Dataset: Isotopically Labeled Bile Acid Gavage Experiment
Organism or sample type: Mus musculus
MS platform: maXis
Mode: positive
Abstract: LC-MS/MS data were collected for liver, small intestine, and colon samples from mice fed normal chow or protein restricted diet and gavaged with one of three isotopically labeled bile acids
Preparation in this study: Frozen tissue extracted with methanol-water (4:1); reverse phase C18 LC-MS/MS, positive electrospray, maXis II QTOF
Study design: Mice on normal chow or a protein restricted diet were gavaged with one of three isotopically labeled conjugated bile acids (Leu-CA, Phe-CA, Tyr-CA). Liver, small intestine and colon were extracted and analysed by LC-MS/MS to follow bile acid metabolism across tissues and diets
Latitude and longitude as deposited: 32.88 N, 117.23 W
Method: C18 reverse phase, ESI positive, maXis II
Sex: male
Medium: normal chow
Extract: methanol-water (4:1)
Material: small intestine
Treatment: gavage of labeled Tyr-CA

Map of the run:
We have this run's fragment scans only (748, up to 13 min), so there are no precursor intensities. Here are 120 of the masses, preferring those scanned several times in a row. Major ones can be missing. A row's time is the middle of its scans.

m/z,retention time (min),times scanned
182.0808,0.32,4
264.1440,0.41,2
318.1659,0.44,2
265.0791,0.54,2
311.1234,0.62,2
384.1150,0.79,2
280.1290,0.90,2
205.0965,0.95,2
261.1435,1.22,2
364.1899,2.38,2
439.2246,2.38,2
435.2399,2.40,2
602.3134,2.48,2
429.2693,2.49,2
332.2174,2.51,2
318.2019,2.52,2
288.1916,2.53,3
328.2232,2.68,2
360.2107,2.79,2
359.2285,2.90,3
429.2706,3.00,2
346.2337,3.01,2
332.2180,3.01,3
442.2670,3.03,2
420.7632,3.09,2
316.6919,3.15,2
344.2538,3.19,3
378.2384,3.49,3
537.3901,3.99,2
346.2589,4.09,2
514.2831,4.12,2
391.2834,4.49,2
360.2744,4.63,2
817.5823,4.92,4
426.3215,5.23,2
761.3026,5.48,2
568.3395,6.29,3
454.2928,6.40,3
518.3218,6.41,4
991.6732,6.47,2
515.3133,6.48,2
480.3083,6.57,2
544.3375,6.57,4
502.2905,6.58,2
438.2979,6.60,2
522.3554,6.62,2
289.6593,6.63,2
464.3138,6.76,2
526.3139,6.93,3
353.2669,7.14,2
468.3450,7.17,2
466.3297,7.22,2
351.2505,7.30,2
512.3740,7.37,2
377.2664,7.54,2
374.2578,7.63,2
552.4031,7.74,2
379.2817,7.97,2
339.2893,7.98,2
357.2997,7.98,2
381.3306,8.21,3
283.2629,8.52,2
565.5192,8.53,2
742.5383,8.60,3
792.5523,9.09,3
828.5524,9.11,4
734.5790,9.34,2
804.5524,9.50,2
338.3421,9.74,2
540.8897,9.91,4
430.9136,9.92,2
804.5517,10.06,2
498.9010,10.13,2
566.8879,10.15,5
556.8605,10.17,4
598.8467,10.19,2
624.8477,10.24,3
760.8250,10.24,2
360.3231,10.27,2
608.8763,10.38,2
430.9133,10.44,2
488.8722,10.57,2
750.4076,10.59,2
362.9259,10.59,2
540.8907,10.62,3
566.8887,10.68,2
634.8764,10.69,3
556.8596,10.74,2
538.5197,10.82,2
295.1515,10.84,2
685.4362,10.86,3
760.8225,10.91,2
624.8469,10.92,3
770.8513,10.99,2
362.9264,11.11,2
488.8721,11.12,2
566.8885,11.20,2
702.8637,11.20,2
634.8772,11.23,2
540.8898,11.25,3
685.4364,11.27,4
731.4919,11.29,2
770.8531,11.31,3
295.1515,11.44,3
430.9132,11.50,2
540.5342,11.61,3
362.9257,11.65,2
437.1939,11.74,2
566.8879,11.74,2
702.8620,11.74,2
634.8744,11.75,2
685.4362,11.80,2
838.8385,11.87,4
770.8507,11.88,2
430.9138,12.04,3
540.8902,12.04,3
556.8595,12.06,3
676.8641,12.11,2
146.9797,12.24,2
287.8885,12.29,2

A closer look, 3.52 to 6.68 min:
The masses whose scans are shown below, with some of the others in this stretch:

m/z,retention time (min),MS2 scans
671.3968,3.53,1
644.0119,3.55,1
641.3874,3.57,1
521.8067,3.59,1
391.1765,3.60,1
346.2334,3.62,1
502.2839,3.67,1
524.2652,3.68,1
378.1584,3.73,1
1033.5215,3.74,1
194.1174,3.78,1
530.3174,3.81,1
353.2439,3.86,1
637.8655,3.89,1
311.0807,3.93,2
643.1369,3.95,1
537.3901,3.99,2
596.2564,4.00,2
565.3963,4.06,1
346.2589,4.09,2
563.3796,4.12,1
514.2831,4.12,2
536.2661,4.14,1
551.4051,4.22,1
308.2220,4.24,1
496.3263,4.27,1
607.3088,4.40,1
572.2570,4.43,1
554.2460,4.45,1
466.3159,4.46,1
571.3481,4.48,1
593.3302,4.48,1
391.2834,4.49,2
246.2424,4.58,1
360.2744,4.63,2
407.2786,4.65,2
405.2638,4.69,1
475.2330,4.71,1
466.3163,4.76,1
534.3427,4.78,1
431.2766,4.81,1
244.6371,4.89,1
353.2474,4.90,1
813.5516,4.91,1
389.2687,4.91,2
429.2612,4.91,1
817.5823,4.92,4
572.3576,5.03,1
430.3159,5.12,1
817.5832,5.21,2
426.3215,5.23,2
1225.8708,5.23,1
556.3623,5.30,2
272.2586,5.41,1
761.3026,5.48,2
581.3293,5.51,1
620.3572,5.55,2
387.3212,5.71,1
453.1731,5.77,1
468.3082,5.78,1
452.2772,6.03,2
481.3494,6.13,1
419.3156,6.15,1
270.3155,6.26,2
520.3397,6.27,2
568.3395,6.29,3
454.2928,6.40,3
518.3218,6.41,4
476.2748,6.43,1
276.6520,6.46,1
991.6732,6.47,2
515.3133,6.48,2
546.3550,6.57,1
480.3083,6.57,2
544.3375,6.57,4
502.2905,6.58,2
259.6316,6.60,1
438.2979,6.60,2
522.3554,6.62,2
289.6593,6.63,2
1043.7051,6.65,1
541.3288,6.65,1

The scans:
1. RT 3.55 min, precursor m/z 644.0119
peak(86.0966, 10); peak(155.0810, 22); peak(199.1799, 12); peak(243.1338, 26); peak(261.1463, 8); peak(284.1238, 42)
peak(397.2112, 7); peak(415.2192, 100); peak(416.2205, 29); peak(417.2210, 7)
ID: By mass alone: 155.0810 C7H11N2O2+, 86.0966 C5H12N+.

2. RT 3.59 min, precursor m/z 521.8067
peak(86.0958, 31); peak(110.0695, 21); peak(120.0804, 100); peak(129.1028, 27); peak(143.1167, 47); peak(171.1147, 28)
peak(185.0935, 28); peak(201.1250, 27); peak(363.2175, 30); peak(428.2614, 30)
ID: By mass alone: 120.0804 C8H10N+, 86.0958 C5H12N+. Possible markers: 120.0804 (phenylalanine immonium), 86.0958 (leucine or isoleucine immonium).

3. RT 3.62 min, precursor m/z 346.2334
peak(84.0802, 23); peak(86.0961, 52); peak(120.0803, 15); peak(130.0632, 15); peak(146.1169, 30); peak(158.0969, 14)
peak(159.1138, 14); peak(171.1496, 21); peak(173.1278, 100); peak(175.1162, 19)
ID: Best ion formula, uncertain: C16H32N3O5+.
Assigned peaks:
173.1278 C8H17N2O2+
171.1496 C9H19N2O+
158.0969 C11H12N+
146.1169 C7H16NO2+
120.0803 C8H10N+
86.0961 C5H12N+
84.0802 C5H10N+

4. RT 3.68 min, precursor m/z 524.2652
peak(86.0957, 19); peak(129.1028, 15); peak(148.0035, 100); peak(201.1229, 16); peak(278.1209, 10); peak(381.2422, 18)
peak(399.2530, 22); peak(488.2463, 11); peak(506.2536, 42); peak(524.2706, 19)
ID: Likely formula C25H43NO7S ([M+Na]+, ion C25H43NNaO7S+). Likely class: Steroids and steroid derivatives.
Assigned peaks:
506.2536 C25H41NNaO6S+ loss of H2O
399.2530 C20H40NaO4S+
381.2422 C20H38NaO3S+
86.0957 C5H12N+

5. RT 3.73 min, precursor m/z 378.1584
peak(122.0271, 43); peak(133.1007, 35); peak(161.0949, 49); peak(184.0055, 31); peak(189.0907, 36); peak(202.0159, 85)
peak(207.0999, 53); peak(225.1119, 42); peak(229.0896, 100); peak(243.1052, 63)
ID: Likely formula C16H27NO7S ([M+H]+, ion C16H28NO7S+). Likely class: Carboxylic acids and derivatives.
Assigned peaks:
243.1052 C12H19O3S+
229.0896 C11H17O3S+
225.1119 C12H17O4+
202.0159 C7H8NO4S+
189.0907 C12H13O2+
184.0055 C7H6NO3S+
161.0949 C11H13O+
133.1007 C10H13+
122.0271 C3H8NO2S+

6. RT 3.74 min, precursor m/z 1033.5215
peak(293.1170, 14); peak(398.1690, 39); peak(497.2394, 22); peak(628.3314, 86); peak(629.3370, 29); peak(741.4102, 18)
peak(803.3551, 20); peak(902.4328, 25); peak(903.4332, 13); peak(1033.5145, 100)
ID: Best ion formula, uncertain: C47H73N10O16+.
Assigned peaks:
1033.5145 C47H73N10O16+ precursor
293.1170 C19H17O3+

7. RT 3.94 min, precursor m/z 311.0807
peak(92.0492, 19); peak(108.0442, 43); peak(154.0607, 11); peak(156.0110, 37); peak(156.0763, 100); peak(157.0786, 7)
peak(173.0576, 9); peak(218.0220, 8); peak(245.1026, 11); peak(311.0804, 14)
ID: [M+H]+ of C12H14N4O4S, probably Sulfadimethoxine, COc1cc(NS(=O)(=O)c2ccc(N)cc2)nc(OC)n1. Likely class: Benzene and substituted derivatives.
Assigned peaks:
311.0804 C12H15N4O4S+ precursor
245.1026 C12H13N4O2+ loss of H2O2S
218.0220 C6H8N3O4S+ (piece *S(=O)(=O)Nc1cc(OC)nc(OC)n1)
156.0763 C6H10N3O2+ (piece *Nc1cc(OC)nc(OC)n1)
156.0110 C6H6NO2S+ (piece *S(=O)(=O)c1ccc(N)cc1)
154.0607 C6H8N3O2+ (piece *Nc1cc(OC)nc(OC)n1)
108.0442 C6H6NO+
92.0492 C6H6N+ (piece *c1ccc(N)cc1)
Possible structures for C12H14N4O4S [M+H]+ (probability):
Sulfadimethoxine, COc1cc(NS(=O)(=O)c2ccc(N)cc2)nc(OC)n1 (79%)
sulphamoprine, COc1cc(OC)nc(NS(=O)(=O)c2ccc(N)cc2)n1 (9%)
Sulfadoxine, COc1ncnc(NS(=O)(=O)c2ccc(N)cc2)c1OC (5%)
none of these (7%)

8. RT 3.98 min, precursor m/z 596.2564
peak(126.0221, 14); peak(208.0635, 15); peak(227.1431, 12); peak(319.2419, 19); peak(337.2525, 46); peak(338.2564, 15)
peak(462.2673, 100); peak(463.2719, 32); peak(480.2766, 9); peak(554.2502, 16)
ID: Tentatively 3-Sulfocholyltaurine, CC(CCC(=O)NCCS(=O)(=O)O)C1CCC2C3C(O)CC4CC(OS(=O)(=O)O)CCC4(C)C3CC(O)C12C or a related isomer (C26H45NO10S2, [M+H]+). Likely class: Steroids and steroid derivatives.
Assigned peaks:
337.2525 C24H33O+
319.2419 C24H31+
227.1431 C16H19O+
208.0635 C7H14NO4S+
126.0221 C2H8NO3S+
Possible structures for C26H45NO10S2 [M+H]+ (probability):
3-Sulfocholyltaurine, CC(CCC(=O)NCCS(=O)(=O)O)C1CCC2C3C(O)CC4CC(OS(=O)(=O)O)CCC4(C)C3CC(O)C12C (40%)
CC(CCC(=O)NCCS(=O)(=O)O)C1CCC2C3C(OS(=O)(=O)O)CC4CC(O)CCC4(C)C3CC(O)C12C (13%)
CC(CCC(=O)NCCS(=O)(=O)O)C1CCC2C3C(OS(=O)(=O)O)C(O)C4CC(O)CCC4(C)C3CCC12C (6%)
none of these (41%)

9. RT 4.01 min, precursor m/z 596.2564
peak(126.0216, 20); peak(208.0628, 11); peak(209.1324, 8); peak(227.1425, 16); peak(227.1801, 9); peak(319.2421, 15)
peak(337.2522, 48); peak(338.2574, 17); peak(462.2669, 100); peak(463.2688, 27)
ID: Tentatively 3-Sulfocholyltaurine, CC(CCC(=O)NCCS(=O)(=O)O)C1CCC2C3C(O)CC4CC(OS(=O)(=O)O)CCC4(C)C3CC(O)C12C or a related isomer (C26H45NO10S2, [M+H]+). Likely class: Steroids and steroid derivatives.
Assigned peaks:
462.2669 C22H40NO9+
337.2522 C24H33O+
319.2421 C24H31+
227.1425 C16H19O+
209.1324 C16H17+
208.0628 C7H14NO4S+
126.0216 C2H8NO3S+
Possible structures for C26H45NO10S2 [M+H]+ (probability):
3-Sulfocholyltaurine, CC(CCC(=O)NCCS(=O)(=O)O)C1CCC2C3C(O)CC4CC(OS(=O)(=O)O)CCC4(C)C3CC(O)C12C (40%)
CC(CCC(=O)NCCS(=O)(=O)O)C1CCC2C3C(OS(=O)(=O)O)CC4CC(O)CCC4(C)C3CC(O)C12C (13%)
CC(CCC(=O)NCCS(=O)(=O)O)C1CCC2C3C(OS(=O)(=O)O)C(O)C4CC(O)CCC4(C)C3CCC12C (6%)
none of these (41%)

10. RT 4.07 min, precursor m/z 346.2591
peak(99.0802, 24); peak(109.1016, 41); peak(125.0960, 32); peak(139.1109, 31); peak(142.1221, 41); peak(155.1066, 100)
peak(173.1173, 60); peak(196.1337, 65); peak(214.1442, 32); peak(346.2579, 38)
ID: Likely formula C18H35NO5 ([M+H]+, ion C18H36NO5+).
Assigned peaks:
346.2579 C18H36NO5+ precursor
173.1173 C9H17O3+
155.1066 C9H15O2+
142.1221 C8H16NO+
139.1109 C9H15O+
125.0960 C8H13O+
109.1016 C8H13+
99.0802 C6H11O+

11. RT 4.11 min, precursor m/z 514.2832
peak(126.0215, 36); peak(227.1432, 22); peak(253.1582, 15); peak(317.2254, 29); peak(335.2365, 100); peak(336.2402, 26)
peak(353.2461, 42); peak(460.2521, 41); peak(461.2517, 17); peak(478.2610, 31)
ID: [M+H]+ of C26H43NO7S, probably 7-oxo-taurodeoxycholate, CC(CCC(=O)NCCS(=O)(=O)O)C1CCC2C3C(=O)CC4CC(O)CCC4(C)C3CC(O)C12C. Likely class: Steroids and steroid derivatives.
Assigned peaks:
478.2610 C26H40NO5S+ loss of 2 H2O
460.2521 C26H38NO4S+ loss of 3 H2O
353.2461 C24H33O2+
335.2365 C24H31O+
317.2254 C24H29+
253.1582 C18H21O+
227.1432 C16H19O+
126.0215 C2H8NO3S+
Possible structures for C26H43NO7S [M+H]+ (probability):
7-oxo-taurodeoxycholate, CC(CCC(=O)NCCS(=O)(=O)O)C1CCC2C3C(=O)CC4CC(O)CCC4(C)C3CC(O)C12C (70%)
none of these (30%)

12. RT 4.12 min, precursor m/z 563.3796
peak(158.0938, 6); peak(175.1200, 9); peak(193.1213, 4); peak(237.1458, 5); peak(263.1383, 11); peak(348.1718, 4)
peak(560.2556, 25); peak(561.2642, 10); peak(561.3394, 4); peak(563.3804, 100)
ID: Composition C30H51N4O6+; not identified further. Likely class: Steroids and steroid derivatives. A better scan would help confirm this.
Assigned peaks:
563.3804 C30H51N4O6+ precursor
263.1383 C14H19N2O3+
237.1458 C12H19N3O2+•
193.1213 C12H17O2+

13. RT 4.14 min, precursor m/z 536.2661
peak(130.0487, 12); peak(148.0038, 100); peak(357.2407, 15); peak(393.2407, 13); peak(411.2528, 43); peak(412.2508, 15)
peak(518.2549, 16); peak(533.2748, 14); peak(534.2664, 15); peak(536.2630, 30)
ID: Comes out with scan 11, and together they fit one molecule, C26H43NO7S, as [M+H]+ there and [M+Na]+ here. So this ion is probably C26H43NNaO7S+.
Assigned peaks:
536.2630 C26H43NNaO7S+ precursor
518.2549 C26H41NNaO6S+ loss of H2O
412.2508 C22H38NO4S+
411.2528 C21H40NaO4S+
148.0038 C2H7NNaO3S+
130.0487 C5H8NO3+

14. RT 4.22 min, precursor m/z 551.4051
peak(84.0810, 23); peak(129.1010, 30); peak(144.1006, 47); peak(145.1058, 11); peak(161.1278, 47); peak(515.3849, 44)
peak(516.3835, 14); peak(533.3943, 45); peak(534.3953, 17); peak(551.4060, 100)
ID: Likely formula C31H54N2O6 ([M+H]+, ion C31H55N2O6+). Likely class: Steroids and steroid derivatives.
Assigned peaks:
551.4060 C31H55N2O6+ precursor
533.3943 C31H53N2O5+ loss of H2O
515.3849 C31H51N2O4+ loss of 2 H2O
161.1278 C7H17N2O2+
144.1006 C7H14NO2+
129.1010 C6H13N2O+
84.0810 C5H10N+

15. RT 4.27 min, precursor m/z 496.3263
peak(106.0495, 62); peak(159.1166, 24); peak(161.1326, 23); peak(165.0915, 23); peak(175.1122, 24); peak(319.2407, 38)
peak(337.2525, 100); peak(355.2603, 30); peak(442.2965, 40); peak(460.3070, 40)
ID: By mass alone: 161.1326 C12H17+, 159.1166 C12H15+, 106.0495 C3H8NO3+.

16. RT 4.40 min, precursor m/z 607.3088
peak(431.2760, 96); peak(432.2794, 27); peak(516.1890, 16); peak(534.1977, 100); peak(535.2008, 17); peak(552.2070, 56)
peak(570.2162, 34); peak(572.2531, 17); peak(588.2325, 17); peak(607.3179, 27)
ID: Composition C30H48NaO11+; not identified further. A better scan would help confirm this. Some main peaks are unassigned, so the spectrum may be mixed.

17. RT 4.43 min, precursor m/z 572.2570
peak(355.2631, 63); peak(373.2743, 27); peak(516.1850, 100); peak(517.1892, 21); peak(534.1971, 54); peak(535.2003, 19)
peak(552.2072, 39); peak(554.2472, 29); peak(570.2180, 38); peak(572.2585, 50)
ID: Unassigned.

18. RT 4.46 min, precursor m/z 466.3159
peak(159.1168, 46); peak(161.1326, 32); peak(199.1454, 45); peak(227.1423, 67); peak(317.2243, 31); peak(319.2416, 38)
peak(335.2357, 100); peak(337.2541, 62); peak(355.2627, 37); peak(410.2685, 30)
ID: Likely formula C26H43NO6 ([M+H]+, ion C26H44NO6+). Likely class: Steroids and steroid derivatives.
Assigned peaks:
355.2627 C24H35O2+
335.2357 C24H31O+
319.2416 C24H31+
317.2243 C24H29+
227.1423 C16H19O+
161.1326 C12H17+
159.1168 C12H15+
Possible structures for C26H43NO6 [M+H]+ (probability):
glycohyocholic acid, CC(CCC(=O)NCC(=O)O)C1CCC2C3C(O)C(O)C4CC(O)CCC4(C)C3CCC12C (18%)
glycocholic acid, CC(CCC(=O)NCC(=O)O)C1CCC2C3C(O)CC4CC(O)CCC4(C)C3CC(O)C12C (5%)
CC(CCC(=O)O)C1CCC2C3C(O)CC4CC(O)CC(C(=O)CN)C4(C)C3CC(O)C12C (4%)
none of these (73%)

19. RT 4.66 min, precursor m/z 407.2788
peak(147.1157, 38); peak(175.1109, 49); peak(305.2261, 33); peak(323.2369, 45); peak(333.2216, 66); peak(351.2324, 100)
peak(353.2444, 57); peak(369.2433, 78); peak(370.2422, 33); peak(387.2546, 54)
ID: Likely formula C24H38O5 ([M+H]+, ion C24H39O5+).

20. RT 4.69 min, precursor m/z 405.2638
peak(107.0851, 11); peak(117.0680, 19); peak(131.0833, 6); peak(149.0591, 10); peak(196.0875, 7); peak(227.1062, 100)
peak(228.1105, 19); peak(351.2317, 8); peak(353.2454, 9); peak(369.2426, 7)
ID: Composition C24H37O5+; not identified further. A better scan would help confirm this. Some main peaks are unassigned, so the spectrum may be mixed.

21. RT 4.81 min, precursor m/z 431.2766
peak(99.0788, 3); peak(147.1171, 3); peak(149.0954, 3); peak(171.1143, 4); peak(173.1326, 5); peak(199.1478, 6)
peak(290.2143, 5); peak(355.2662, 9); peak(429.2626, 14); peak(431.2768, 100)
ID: Best ion formula, uncertain: C24H40NaO5+.

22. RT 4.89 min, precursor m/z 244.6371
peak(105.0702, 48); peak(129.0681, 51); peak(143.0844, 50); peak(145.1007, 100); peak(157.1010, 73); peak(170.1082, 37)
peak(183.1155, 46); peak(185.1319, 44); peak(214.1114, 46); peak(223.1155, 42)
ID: Unknown.

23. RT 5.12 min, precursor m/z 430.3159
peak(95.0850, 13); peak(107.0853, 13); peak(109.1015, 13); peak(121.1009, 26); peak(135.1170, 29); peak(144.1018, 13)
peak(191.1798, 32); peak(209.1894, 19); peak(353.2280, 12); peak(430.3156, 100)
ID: Likely formula C23H43NO6 ([M+H]+, ion C23H44NO6+). Likely class: Fatty Acyls.
Assigned peaks:
430.3156 C23H44NO6+ precursor
209.1894 C14H25O+
191.1798 C14H23+
144.1018 C7H14NO2+
135.1170 C10H15+
121.1009 C9H13+
109.1015 C8H13+
107.0853 C8H11+
95.0850 C7H11+

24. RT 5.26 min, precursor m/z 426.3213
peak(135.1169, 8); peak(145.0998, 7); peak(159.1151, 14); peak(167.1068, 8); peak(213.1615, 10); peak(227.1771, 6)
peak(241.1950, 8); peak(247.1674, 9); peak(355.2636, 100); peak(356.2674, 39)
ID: [M+NH4]+ of C24H40O5; probably cholic acid, CC(CCC(=O)O)C1CCC2C3C(O)CC4CC(O)CCC4(C)C3CC(O)C12C or a near isomer. Likely class: Steroids and steroid derivatives.
Assigned peaks:
355.2636 C24H35O2+
167.1068 C10H15O2+
145.0998 C11H13+
135.1169 C10H15+
Possible structures for C24H40O5 [M+NH4]+ (probability):
cholic acid, CC(CCC(=O)O)C1CCC2C3C(O)CC4CC(O)CCC4(C)C3CC(O)C12C (38%)
Muricholic acid, CC(CCC(=O)O)C1CCC2C3C(O)C(O)C4CC(O)CCC4(C)C3CCC12C (20%)
1,3,12-Trihydroxycholan-24-oic acid, CC(CCC(=O)O)C1CCC2C3CCC4CC(O)CC(O)C4(C)C3CC(O)C12C (5%)
1beta,3alpha,7alpha-Trihydroxy-5beta-cholan-24-oic Acid, CC(CCC(=O)O)C1CCC2C3C(O)CC4CC(O)CC(O)C4(C)C3CCC12C (4%)
avicholic acid, CC(CCC(=O)O)C1C(O)CC2C3C(O)CC4CC(O)CCC4(C)C3CCC21C (4%)
none of these (29%)

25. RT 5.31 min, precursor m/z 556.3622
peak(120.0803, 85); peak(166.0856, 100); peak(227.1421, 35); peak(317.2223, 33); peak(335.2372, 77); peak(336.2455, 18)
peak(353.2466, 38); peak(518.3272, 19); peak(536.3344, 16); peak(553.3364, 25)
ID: [M+H]+ of C33H49NO6; probably Phe-CA, CC(CCC(=O)NC(Cc1ccccc1)C(=O)O)C1CCC2C3C(O)CC4CC(O)CCC4(C)C3CC(O)C12C or a near isomer. Likely class: Steroids and steroid derivatives. A better scan would help confirm this.
Assigned peaks:
353.2466 C24H33O2+
335.2372 C24H31O+
227.1421 C16H19O+
166.0856 C9H12NO2+
120.0803 C8H10N+

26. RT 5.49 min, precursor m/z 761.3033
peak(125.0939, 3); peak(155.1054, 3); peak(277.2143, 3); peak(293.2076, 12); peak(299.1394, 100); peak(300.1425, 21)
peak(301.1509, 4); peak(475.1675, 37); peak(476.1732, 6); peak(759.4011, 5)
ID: Tentatively Bilirubin glucuronide, C=CC1=C(C)C(=Cc2[nH]c(Cc3[nH]c(C=C4NC(=O)C(C)=C4C=C)c(C)c3CCC(=O)O)c(CCC(=O)OC3OC(C(=O)O)C(O)C(O)C3O)c2C)NC1=O or a related isomer (C39H44N4O12, [M+H]+). Likely class: Tetrapyrroles and derivatives.
Assigned peaks:
299.1394 C17H19N2O3+
293.2076 C13H29N2O5+
Possible structures for C39H44N4O12 [M+H]+ (probability):
Bilirubin glucuronide, C=CC1=C(C)C(=Cc2[nH]c(Cc3[nH]c(C=C4NC(=O)C(C)=C4C=C)c(C)c3CCC(=O)O)c(CCC(=O)OC3OC(C(=O)O)C(O)C(O)C3O)c2C)NC1=O (23%)
mono(glucosyluronic acid)bilirubin, C=CC1=C(C)C(=Cc2[nH]c(Cc3[nH]c(C=C4NC(=O)C(C)=C4C=C)c(C)c3CCC(=O)OC3OC(C(=O)O)C(O)C(O)C3O)c(CCC(=O)O)c2C)NC1=O (21%)
C=CC1=C(C)C(=Cc2[nH]c(Cc3[nH]c(C=C4NC(=O)C(C)=C4C=C)c(C)c3CCC(=O)O)c(CCC(=O)OC3C(O)C(O)OC(C(=O)O)C3O)c2C)NC1=O (3%)
C=CC1=C(C)C(=Cc2[nH]c(Cc3[nH]c(C=C4NC(=O)C(C)=C4C=C)c(C)c3CCC(=O)O)c(CCC(=O)OC3C(O)OC(C(=O)O)C(O)C3O)c2C)NC1=O (3%)
none of these (50%)

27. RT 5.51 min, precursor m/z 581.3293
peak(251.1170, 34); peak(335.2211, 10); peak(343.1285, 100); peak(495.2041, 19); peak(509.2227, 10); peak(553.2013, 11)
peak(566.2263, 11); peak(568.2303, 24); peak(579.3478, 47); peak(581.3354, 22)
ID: Not annotated.

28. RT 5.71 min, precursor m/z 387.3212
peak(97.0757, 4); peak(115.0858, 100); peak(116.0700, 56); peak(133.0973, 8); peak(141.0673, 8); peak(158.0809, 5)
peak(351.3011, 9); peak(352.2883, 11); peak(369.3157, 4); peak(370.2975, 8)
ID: Tentatively 3-hydroxyhexadecanoyl ornithine, CCCCCCCCCCCCCC(O)CC(=O)NC(CCCN)C(=O)O or a related isomer (C21H42N2O4, [M+H]+). Likely class: Carboxylic acids and derivatives.
Assigned peaks:
351.3011 C21H39N2O2+ loss of 2 H2O
158.0809 C7H12NO3+
133.0973 C5H13N2O2+
116.0700 C5H10NO2+
115.0858 C5H11N2O+
97.0757 C5H9N2+

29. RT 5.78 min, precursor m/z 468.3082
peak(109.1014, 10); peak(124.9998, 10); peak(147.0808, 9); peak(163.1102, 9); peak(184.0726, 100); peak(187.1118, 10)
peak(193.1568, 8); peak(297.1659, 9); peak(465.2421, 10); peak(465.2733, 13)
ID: Best ion formula, uncertain: C22H47NO7P+. Likely class: Glycerophospholipids.
Assigned peaks:
187.1118 C13H15O+
184.0726 C5H15NO4P+
147.0808 C10H11O+
124.9998 C2H6O4P+
109.1014 C8H13+

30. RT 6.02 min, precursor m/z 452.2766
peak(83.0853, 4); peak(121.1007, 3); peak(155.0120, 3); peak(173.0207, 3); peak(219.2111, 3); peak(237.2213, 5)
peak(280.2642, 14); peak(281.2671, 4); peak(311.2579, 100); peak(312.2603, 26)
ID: Level 3: LPE 16:1 | C21H42NO7P | [M+H]+. Double-bond position and branching are not determined.
Assigned peaks:
311.2579 C19H35O3+
237.2213 C16H29O+

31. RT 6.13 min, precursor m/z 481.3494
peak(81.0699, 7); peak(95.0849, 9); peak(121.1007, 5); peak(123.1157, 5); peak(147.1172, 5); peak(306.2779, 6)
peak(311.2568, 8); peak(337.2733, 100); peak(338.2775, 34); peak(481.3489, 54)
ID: By mass alone: 95.0849 C7H11+, 81.0699 C6H9+.

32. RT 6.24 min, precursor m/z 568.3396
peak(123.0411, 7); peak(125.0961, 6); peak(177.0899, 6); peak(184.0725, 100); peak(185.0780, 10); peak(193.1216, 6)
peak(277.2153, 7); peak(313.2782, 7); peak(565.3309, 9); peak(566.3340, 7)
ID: A weak lead: LPC 22:6, C30H50NO7P, [M+H]+.
Assigned peaks:
277.2153 C18H29O2+
193.1216 C12H17O2+
184.0725 C5H15NO4P+
177.0899 C11H13O2+
125.0961 C8H13O+

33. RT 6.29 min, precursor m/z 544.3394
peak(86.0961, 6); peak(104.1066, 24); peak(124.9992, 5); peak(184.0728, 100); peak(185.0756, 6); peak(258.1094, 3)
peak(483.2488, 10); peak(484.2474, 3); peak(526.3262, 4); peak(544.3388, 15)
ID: Probably LPC 20:4, C28H50NO7P, as [M+H]+.
Assigned peaks:
544.3388 C28H51NO7P+ precursor
184.0728 C5H15NO4P+
124.9992 C2H6O4P+
104.1066 C5H14NO+
86.0961 C5H12N+

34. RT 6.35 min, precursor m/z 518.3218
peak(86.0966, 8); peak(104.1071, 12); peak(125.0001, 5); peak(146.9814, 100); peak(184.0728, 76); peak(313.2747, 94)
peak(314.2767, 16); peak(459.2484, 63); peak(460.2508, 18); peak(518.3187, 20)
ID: Probably LPC 16:0, C24H50NO7P, as [M+Na]+.
Assigned peaks:
518.3187 C24H50NNaO7P+ precursor
459.2484 C21H41NaO7P+ loss of C3H9N
313.2747 C22H35N+•
146.9814 C2H5NaO4P+
104.1071 C5H14NO+
86.0966 C5H12N+

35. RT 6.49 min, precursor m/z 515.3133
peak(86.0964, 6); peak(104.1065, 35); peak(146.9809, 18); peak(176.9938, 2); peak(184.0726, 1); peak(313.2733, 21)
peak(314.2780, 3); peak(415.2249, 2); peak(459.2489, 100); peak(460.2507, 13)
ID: Mass differences fit C4H8 to 459.2489. By mass alone: 104.1065 C5H14NO+, 86.0964 C5H12N+. Possible markers: 104.1065 (choline).

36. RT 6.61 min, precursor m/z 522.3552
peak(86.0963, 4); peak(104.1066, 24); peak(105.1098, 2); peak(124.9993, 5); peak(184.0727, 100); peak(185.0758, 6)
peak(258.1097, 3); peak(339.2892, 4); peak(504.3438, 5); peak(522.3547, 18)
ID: [M+H]+ of LPC 18:1, C26H52NO7P (rule-based lipid annotation).
Assigned peaks:
522.3547 C26H53NO7P+ precursor
504.3438 C26H51NO6P+ loss of H2O
184.0727 C5H15NO4P+
124.9993 C2H6O4P+
104.1066 C5H14NO+
86.0963 C5H12N+

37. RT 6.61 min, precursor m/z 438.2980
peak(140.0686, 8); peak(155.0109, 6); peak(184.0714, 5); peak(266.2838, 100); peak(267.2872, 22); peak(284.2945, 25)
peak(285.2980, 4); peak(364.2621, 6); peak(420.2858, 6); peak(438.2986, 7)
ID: Probably LPE O-16:1, C21H44NO6P, as [M+H]+. Another ion of the same compound would help confirm this.
Assigned peaks:
438.2986 C21H45NO6P+ precursor
420.2858 C21H43NO5P+ loss of H2O
284.2945 C18H38NO+
266.2838 C18H36N+
155.0109 C3H8O5P+

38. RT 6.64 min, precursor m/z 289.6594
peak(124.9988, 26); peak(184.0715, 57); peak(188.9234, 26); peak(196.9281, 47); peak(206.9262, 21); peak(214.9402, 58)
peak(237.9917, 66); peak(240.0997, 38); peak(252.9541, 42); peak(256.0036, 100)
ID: Not annotated.

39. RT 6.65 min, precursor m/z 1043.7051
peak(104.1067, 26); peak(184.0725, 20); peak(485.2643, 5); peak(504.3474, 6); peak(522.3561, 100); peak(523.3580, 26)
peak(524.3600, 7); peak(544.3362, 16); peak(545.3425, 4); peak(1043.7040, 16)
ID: Comes out with scan 36, and together they fit one molecule, C26H52NO7P, as [M+H]+ there and [2M+H]+ here. So this ion is probably C52H105N2O14P2+.

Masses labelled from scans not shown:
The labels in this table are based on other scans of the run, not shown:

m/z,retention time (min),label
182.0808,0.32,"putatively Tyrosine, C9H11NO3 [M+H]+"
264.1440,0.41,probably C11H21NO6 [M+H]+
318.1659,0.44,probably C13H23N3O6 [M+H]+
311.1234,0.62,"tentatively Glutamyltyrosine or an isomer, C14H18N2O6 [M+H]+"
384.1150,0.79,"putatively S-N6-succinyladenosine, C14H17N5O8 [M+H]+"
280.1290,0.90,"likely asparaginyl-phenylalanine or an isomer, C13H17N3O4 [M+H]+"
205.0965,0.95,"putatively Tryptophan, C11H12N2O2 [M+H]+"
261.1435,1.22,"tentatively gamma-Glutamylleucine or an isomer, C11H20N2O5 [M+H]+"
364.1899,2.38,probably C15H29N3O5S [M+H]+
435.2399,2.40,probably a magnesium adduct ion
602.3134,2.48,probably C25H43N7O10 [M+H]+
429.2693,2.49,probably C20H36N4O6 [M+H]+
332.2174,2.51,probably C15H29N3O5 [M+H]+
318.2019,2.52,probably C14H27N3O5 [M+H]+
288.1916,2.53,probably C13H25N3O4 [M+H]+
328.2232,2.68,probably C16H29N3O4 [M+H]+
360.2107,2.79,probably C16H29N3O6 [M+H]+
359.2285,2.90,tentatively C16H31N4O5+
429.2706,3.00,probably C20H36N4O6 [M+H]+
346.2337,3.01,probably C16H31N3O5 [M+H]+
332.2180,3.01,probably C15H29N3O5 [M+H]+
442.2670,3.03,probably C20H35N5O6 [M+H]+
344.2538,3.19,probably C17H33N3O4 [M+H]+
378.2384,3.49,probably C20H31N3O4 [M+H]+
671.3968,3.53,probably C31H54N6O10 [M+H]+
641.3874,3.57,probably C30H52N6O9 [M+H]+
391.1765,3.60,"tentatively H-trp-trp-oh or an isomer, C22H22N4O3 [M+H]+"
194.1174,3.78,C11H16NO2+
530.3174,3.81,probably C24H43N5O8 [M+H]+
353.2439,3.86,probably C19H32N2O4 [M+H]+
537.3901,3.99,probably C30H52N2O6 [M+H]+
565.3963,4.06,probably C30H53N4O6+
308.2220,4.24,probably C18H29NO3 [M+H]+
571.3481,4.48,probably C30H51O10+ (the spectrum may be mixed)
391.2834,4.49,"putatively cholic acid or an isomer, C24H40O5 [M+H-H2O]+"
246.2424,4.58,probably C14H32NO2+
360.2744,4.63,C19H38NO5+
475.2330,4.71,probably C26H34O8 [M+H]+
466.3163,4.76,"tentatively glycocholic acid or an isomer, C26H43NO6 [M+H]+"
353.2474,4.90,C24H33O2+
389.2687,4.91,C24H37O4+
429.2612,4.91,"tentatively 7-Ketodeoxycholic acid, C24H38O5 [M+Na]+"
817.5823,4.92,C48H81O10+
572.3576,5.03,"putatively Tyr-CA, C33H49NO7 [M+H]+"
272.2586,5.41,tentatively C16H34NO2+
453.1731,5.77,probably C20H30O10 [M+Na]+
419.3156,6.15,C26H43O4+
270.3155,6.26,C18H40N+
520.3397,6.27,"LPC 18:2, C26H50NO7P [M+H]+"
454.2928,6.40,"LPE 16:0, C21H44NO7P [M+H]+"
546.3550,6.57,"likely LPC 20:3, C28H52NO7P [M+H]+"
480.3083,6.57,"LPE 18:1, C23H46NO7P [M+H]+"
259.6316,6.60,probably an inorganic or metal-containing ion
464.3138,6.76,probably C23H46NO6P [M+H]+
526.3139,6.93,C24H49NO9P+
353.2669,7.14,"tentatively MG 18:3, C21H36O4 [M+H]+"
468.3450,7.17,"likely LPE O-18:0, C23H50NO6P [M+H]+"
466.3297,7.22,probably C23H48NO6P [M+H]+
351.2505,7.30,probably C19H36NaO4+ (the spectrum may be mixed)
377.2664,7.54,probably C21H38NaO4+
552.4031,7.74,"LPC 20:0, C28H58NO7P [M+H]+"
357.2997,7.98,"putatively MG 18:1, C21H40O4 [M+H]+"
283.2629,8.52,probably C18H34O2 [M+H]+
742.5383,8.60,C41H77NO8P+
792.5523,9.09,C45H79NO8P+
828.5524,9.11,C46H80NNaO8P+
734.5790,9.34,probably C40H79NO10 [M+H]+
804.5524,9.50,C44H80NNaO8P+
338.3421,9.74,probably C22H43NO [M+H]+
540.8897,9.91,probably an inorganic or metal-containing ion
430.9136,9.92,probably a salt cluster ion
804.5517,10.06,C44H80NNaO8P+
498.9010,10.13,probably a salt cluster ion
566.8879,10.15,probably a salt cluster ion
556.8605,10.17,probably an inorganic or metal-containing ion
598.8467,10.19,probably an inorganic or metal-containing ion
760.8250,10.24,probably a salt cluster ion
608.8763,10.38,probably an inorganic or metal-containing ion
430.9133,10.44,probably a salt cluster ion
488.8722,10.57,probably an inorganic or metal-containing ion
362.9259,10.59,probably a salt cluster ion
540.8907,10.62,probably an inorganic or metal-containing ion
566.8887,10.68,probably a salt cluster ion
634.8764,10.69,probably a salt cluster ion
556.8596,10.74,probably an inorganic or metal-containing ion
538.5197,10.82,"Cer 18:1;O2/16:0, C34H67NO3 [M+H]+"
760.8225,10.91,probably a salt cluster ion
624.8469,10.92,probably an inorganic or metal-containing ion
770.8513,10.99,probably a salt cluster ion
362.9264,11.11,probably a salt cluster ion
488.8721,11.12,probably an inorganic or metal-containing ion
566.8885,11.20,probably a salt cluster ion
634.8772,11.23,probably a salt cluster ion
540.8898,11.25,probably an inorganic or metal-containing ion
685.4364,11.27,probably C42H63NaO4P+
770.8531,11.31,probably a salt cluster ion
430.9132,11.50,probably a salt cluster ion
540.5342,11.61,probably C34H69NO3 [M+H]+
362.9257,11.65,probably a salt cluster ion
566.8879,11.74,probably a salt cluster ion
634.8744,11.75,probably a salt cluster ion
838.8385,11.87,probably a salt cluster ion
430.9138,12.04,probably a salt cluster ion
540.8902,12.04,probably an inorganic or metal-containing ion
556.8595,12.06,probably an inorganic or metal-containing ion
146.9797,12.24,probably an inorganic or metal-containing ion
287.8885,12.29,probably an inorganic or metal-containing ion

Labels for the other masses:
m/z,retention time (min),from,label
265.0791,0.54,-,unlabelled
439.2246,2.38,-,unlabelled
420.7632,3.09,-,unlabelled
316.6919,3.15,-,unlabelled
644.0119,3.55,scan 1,unlabelled
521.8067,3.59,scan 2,unlabelled
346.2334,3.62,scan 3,tentatively C16H32N3O5+
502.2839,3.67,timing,probably [M+H]+ of the molecule that gives 524.2652 (C25H43NO7S)
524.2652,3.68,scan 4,probably C25H43NO7S [M+Na]+
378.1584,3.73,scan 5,probably C16H27NO7S [M+H]+
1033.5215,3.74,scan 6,tentatively C47H73N10O16+
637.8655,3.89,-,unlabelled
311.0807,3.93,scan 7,"likely Sulfadimethoxine, C12H14N4O4S [M+H]+, often an added standard"
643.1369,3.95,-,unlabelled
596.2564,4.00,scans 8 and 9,"tentatively 3-Sulfocholyltaurine or an isomer, C26H45NO10S2 [M+H]+"
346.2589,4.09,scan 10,probably C18H35NO5 [M+H]+
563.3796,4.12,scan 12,probably C30H51N4O6+
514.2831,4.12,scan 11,"likely 7-oxo-taurodeoxycholate, C26H43NO7S [M+H]+"
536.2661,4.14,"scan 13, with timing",probably [M+Na]+ of the molecule that gives 514.2831 (likely 7-oxo-taurodeoxycholate)
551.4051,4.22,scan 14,probably C31H54N2O6 [M+H]+
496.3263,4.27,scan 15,unlabelled
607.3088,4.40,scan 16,probably C30H48NaO11+ (the spectrum may be mixed)
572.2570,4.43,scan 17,unlabelled
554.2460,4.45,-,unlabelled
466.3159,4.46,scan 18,probably C26H43NO6 [M+H]+
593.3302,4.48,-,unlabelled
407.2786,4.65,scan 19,probably C24H38O5 [M+H]+
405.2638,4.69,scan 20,probably C24H37O5+ (the spectrum may be mixed)
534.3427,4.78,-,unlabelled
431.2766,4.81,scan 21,tentatively C24H40NaO5+
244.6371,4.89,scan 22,unlabelled
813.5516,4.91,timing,probably [2M+H]+ of the molecule that gives 429.2612 (tentatively 7-Ketodeoxycholic acid)
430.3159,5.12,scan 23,probably C23H43NO6 [M+H]+
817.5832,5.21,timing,probably [2M+H]+ of the molecule that gives 426.3215 (likely cholic acid or an isomer)
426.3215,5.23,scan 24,"likely cholic acid or an isomer, C24H40O5 [M+NH4]+"
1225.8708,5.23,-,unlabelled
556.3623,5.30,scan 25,"likely Phe-CA or an isomer, C33H49NO6 [M+H]+"
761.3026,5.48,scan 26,"tentatively Bilirubin glucuronide or an isomer, C39H44N4O12 [M+H]+"
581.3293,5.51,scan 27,unlabelled
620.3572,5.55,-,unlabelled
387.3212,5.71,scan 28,"tentatively 3-hydroxyhexadecanoyl ornithine or an isomer, C21H42N2O4 [M+H]+"
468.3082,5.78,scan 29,tentatively C22H47NO7P+
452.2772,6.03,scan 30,"LPE 16:1, C21H42NO7P [M+H]+"
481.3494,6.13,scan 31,unlabelled
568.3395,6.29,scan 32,"tentatively LPC 22:6, C30H50NO7P [M+H]+"
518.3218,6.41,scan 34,"likely LPC 16:0, C24H50NO7P [M+Na]+"
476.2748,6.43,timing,probably [M+Na]+ of the molecule that gives 454.2928 (LPE 16:0)
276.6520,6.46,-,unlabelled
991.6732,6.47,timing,probably [2M+H]+ of the molecule that gives 518.3218 (likely LPC 16:0)
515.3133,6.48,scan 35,unlabelled
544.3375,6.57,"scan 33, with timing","likely LPC 20:4, C28H50NO7P [M+H]+, though it may just be [M+Na]+ of the molecule that gives 522.3554 (LPC 18:1)"
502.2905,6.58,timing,probably [M+Na]+ of the molecule that gives 480.3083 (LPE 18:1)
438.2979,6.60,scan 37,"likely LPE O-16:1, C21H44NO6P [M+H]+"
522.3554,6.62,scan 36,"LPC 18:1, C26H52NO7P [M+H]+"
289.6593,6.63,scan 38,unlabelled
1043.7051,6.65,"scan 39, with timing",probably [2M+H]+ of the molecule that gives 522.3554 (LPC 18:1)
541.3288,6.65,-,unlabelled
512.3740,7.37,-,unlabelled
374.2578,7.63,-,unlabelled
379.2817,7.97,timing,probably [M+Na]+ of the molecule that gives 357.2997 (putatively MG 18:1)
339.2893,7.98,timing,probably [M+H-H2O]+ of the molecule that gives 357.2997 (putatively MG 18:1)
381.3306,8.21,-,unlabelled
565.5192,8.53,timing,probably [2M+H]+ of the molecule that gives 283.2629 (C18H34O2)
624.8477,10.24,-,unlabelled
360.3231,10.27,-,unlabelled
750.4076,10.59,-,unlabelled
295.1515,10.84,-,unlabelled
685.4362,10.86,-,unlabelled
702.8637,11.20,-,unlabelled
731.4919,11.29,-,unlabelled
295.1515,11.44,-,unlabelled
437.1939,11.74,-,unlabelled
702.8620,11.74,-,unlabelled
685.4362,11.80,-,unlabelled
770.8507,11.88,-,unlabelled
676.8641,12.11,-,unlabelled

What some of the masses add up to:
- At 3.68 min, 2 masses probably come from one molecule, C25H43NO7S: 524.2652 [M+Na]+ and 502.2839 [M+H]+.
- At 4.12 min, 2 masses probably come from one molecule, likely 7-oxo-taurodeoxycholate (C26H43NO7S): 514.2831 [M+H]+ and 536.2661 [M+Na]+.
- At 4.91 min, 2 masses probably come from one molecule, tentatively 7-Ketodeoxycholic acid (C24H38O5): 429.2612 [M+Na]+ and 813.5516 [2M+H]+.
- At 5.23 min, 2 masses probably come from one molecule, likely cholic acid or an isomer (C24H40O5): 426.3215 [M+NH4]+ and 817.5832 [2M+H]+.
- At 6.40 min, 2 masses probably come from one molecule, LPE 16:0 (C21H44NO7P): 454.2928 [M+H]+ and 476.2748 [M+Na]+.
- At 6.41 min, 2 masses probably come from one molecule, likely LPC 16:0 (C24H50NO7P): 518.3218 [M+Na]+ and 991.6732 [2M+H]+.
- At 6.57 min, 2 masses probably come from one molecule, LPE 18:1 (C23H46NO7P): 480.3083 [M+H]+ and 502.2905 [M+Na]+.
- At 6.62 min, 2 masses probably come from one molecule, LPC 18:1 (C26H52NO7P): 522.3554 [M+H]+ and 1043.7051 [2M+H]+.
- At 7.98 min, 3 masses probably come from one molecule, putatively MG 18:1 (C21H40O4): 357.2997 [M+H]+, 379.2817 [M+Na]+ and 339.2893 [M+H-H2O]+.
- At 8.52 min, 2 masses probably come from one molecule, C18H34O2: 283.2629 [M+H]+ and 565.5192 [2M+H]+.